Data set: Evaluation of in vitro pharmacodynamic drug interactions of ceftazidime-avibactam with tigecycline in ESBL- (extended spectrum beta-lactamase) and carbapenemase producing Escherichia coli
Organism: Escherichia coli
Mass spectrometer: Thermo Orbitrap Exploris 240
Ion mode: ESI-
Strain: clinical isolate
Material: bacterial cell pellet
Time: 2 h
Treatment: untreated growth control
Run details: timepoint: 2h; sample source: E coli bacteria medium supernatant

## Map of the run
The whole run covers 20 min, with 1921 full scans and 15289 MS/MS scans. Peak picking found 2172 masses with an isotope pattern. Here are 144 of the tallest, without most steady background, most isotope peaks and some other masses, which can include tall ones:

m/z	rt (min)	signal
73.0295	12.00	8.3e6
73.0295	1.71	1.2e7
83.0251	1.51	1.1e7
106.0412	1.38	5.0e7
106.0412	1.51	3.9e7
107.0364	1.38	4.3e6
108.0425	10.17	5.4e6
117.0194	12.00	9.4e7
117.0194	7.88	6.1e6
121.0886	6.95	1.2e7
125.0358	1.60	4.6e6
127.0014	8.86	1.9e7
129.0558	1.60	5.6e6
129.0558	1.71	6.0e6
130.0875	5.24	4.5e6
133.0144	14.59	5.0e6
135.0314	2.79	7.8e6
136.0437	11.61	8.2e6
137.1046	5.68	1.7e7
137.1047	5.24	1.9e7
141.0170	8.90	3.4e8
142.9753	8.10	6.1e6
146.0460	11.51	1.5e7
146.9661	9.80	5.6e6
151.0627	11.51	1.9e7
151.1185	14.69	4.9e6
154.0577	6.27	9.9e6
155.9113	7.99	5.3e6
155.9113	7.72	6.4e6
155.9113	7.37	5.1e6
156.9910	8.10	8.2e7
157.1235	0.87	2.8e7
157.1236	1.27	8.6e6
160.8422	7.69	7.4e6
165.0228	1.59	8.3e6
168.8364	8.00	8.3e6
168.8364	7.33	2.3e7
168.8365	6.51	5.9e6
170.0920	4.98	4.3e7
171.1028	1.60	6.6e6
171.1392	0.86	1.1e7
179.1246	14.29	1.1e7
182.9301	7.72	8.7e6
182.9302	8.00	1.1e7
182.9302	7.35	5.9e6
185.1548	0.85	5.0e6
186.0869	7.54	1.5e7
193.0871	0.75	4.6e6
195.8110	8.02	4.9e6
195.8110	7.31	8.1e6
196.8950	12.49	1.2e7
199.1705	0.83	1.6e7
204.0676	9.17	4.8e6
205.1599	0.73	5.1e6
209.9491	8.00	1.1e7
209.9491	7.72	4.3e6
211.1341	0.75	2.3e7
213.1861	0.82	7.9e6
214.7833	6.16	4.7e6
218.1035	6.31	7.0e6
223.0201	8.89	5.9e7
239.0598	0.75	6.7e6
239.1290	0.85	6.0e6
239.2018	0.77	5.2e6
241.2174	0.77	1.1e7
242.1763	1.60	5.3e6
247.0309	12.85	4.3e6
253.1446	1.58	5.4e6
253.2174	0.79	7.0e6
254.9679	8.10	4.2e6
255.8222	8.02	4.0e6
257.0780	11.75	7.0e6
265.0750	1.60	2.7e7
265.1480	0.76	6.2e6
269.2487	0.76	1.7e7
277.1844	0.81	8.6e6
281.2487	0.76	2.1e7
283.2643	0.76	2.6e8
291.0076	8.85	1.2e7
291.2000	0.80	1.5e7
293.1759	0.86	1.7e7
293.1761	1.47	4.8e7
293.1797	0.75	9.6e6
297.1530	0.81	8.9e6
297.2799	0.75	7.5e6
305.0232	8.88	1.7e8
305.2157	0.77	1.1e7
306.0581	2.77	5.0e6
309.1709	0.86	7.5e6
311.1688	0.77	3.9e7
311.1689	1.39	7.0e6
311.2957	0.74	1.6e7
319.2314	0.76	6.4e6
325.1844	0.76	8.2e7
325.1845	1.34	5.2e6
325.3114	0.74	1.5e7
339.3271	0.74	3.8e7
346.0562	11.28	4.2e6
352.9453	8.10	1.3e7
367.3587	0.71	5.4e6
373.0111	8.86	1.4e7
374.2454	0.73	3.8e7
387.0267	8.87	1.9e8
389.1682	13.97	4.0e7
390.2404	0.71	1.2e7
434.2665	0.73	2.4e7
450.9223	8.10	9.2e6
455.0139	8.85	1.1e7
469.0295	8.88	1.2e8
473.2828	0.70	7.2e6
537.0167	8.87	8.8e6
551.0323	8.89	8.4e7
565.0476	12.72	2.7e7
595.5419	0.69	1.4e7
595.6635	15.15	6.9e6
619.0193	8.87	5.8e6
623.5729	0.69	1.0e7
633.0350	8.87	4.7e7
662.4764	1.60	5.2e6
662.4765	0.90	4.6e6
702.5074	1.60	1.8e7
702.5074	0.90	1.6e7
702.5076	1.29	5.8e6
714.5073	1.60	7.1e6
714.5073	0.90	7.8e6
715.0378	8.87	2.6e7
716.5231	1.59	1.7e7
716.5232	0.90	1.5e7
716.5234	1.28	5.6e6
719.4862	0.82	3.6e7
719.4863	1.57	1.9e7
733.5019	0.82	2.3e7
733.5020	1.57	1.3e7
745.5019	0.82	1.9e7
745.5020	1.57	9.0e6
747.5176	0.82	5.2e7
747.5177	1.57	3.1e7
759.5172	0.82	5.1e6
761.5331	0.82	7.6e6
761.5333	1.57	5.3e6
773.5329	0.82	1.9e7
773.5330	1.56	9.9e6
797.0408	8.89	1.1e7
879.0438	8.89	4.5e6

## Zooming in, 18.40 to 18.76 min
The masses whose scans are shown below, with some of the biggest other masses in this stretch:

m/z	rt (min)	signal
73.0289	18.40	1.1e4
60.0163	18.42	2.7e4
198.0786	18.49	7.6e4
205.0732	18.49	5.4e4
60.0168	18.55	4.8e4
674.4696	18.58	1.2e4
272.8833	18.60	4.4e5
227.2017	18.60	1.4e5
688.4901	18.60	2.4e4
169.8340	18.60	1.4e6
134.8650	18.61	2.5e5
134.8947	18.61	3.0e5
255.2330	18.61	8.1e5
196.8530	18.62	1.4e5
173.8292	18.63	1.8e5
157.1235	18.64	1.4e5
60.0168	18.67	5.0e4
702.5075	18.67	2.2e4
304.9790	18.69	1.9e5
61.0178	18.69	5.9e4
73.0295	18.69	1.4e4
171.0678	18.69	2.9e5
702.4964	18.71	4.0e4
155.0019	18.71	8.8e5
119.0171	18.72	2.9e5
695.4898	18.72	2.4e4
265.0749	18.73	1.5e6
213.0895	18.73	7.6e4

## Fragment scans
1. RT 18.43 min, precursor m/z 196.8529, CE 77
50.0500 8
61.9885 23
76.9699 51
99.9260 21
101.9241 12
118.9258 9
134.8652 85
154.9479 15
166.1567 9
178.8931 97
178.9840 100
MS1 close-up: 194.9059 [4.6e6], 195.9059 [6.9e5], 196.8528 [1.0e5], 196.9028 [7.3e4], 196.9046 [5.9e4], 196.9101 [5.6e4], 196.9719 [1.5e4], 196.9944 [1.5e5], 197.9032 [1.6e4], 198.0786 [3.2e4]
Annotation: Likely inorganic or metal-containing ion. The spectrum may be mixed.

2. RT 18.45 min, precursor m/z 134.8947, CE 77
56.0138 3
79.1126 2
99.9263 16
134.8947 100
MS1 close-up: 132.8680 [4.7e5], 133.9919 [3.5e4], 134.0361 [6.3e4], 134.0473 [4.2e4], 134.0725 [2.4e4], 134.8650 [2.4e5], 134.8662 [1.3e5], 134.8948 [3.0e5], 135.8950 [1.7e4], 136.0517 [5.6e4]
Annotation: Likely inorganic or metal-containing ion. This scan alone may not settle the call. The spectrum may be mixed.

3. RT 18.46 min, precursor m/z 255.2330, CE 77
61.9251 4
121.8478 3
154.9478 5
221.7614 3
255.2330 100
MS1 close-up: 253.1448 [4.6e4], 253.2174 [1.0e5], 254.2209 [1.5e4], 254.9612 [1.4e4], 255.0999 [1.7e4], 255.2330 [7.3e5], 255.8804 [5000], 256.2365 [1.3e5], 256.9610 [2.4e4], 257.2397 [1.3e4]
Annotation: Composition C16H31O2-; not identified further.

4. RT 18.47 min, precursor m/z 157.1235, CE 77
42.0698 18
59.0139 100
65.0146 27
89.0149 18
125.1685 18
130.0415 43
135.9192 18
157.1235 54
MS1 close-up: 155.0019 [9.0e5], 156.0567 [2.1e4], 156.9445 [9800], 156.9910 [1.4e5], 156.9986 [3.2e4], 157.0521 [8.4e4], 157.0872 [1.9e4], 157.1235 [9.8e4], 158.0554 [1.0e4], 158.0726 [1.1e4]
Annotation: C9H17O2-; most likely C9H18O2 as [M-H]-. No structure assigned. The spectrum may be mixed.

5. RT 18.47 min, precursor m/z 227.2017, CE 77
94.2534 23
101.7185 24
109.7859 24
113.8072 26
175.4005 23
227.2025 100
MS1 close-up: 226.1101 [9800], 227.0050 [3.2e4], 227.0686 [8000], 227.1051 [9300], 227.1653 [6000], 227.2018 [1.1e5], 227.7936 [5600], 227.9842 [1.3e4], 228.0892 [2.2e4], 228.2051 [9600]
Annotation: Tentative composition C14H27O2-. This scan alone may not settle the call. Much of the strong signal is not assigned to this ion.

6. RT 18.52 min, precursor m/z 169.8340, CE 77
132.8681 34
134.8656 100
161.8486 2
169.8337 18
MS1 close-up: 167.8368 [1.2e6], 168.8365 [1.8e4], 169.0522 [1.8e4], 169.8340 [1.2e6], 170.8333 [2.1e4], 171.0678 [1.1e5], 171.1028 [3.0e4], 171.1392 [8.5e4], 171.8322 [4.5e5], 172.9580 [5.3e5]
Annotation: Likely inorganic or metal-containing ion. This scan alone may not settle the call.

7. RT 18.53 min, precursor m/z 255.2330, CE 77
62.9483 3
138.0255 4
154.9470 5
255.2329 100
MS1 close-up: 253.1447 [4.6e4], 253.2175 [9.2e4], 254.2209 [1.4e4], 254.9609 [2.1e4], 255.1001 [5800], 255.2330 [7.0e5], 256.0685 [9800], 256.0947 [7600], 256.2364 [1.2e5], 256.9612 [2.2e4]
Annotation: Composition C16H31O2-; not identified further.

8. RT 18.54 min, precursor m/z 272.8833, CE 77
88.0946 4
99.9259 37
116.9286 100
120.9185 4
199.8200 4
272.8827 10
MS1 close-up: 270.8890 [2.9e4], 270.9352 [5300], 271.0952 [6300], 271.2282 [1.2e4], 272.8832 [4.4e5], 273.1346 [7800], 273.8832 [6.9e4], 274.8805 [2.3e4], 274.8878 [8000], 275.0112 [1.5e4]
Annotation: Likely inorganic or metal-containing ion.

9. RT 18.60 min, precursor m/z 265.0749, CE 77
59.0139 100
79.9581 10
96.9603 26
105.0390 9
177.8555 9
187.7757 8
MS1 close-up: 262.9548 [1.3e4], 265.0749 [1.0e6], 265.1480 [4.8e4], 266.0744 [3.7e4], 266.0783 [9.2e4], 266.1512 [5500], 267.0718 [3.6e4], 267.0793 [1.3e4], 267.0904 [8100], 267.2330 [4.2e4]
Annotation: C10H17O6S-; most likely C10H18O6S as [M-H]-. No structure assigned. This scan alone may not settle the call.
Peak assignments:
  105.0390 = C4H9OS-
  96.9603 = HO4S-
  59.0139 = C2H3O2-

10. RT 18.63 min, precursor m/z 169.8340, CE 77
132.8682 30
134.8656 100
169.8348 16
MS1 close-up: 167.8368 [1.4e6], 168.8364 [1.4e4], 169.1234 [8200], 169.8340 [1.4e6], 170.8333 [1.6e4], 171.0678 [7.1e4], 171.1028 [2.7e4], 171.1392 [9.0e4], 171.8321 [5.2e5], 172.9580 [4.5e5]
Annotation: Likely inorganic or metal-containing ion. This scan alone may not settle the call.

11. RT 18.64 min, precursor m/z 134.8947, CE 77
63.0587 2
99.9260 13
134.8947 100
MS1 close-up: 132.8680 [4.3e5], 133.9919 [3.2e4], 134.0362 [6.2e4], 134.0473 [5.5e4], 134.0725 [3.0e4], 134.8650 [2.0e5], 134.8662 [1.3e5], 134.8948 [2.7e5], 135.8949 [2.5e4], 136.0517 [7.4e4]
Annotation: Likely inorganic or metal-containing ion. This scan alone may not settle the call. The spectrum may be mixed.

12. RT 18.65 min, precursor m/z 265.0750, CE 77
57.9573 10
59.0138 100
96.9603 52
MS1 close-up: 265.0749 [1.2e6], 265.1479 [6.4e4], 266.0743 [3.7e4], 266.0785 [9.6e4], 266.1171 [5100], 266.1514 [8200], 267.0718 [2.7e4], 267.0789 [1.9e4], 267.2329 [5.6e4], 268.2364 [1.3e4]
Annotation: Tentative composition C10H17O6S-.
Peak assignments:
  96.9603 = HO4S-
  59.0138 = C2H3O2-

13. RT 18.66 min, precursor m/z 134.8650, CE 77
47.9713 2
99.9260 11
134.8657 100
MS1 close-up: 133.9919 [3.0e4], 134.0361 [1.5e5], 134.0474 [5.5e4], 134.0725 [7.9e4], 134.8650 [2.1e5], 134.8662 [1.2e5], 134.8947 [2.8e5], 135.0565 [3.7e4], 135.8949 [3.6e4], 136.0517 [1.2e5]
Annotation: Likely inorganic or metal-containing ion. This scan alone may not settle the call. The spectrum may be mixed.

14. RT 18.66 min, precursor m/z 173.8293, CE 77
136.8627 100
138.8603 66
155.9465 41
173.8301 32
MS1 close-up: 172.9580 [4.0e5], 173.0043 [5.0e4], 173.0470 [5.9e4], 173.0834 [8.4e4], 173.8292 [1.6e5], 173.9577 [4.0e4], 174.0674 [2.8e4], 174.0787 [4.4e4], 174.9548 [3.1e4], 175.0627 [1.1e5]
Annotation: Likely inorganic or metal-containing ion.

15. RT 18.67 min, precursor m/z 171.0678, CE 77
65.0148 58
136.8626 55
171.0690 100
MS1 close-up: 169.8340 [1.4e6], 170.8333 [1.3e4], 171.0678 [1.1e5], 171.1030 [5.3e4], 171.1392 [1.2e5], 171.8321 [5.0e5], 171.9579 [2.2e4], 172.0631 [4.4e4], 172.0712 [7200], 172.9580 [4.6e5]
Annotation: Tentative composition C9H7N4-. The spectrum may be mixed.
Peak assignments:
  171.0690 = C9H7N4- precursor
  65.0148 = C3HN2-

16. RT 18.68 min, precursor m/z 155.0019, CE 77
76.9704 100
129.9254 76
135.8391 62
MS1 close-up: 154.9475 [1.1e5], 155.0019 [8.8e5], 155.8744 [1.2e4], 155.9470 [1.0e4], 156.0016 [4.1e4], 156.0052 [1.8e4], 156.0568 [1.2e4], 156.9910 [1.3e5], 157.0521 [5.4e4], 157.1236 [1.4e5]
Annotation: Tentative composition C3H7O5S-.

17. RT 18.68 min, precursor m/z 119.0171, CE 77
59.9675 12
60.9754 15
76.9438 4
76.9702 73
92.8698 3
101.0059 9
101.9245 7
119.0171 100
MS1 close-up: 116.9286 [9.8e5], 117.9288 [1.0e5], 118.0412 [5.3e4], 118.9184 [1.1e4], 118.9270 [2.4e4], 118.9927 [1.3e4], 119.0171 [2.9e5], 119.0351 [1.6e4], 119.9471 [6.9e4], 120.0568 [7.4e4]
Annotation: Tentative composition C4H7O2S-. Likely class: Sulfonyls.
Peak assignments:
  119.0171 = C4H7O2S- precursor
  101.0059 = C4H5OS-
  76.9702 = CHO2S-
  60.9754 = CHOS-

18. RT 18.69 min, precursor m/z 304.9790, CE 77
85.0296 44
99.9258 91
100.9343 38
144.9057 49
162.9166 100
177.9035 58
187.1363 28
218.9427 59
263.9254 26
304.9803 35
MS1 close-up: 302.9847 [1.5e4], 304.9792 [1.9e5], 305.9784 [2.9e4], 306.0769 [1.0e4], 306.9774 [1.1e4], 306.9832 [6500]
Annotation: Likely inorganic or metal-containing ion.

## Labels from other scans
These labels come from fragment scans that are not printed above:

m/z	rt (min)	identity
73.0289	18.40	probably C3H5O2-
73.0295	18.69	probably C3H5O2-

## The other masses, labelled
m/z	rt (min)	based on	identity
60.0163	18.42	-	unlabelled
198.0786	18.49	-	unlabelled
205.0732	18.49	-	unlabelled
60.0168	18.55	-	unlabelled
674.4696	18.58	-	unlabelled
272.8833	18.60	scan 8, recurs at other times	probably an inorganic or metal-containing ion (perhaps background, or a peak's tail)
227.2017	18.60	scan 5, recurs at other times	tentatively C14H27O2- (the spectrum may be mixed) (perhaps background, or a peak's tail)
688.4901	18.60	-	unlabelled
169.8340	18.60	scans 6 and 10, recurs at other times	probably an inorganic or metal-containing ion (perhaps background, or a peak's tail)
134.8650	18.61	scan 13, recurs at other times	probably an inorganic or metal-containing ion (perhaps background, or a peak's tail)
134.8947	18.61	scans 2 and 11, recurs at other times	probably an inorganic or metal-containing ion (perhaps background, or a peak's tail)
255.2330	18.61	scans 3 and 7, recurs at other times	probably C16H31O2- (perhaps background, or a peak's tail)
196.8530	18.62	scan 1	probably an inorganic or metal-containing ion
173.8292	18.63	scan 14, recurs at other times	probably an inorganic or metal-containing ion (perhaps background, or a peak's tail)
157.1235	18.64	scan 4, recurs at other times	probably C9H18O2 [M-H]- (the spectrum may be mixed) (perhaps background, or a peak's tail)
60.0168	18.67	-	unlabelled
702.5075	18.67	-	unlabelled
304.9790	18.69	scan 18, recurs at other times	probably an inorganic or metal-containing ion (perhaps background, or a peak's tail)
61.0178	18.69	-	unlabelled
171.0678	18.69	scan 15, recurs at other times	tentatively C9H7N4- (the spectrum may be mixed) (perhaps background, or a peak's tail)
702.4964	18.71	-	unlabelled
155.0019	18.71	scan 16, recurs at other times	tentatively C3H7O5S- (perhaps background, or a peak's tail)
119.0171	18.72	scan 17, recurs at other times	tentatively C4H7O2S- (perhaps background, or a peak's tail)
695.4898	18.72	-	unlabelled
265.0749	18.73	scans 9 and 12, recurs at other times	probably C10H18O6S [M-H]- (perhaps background, or a peak's tail)
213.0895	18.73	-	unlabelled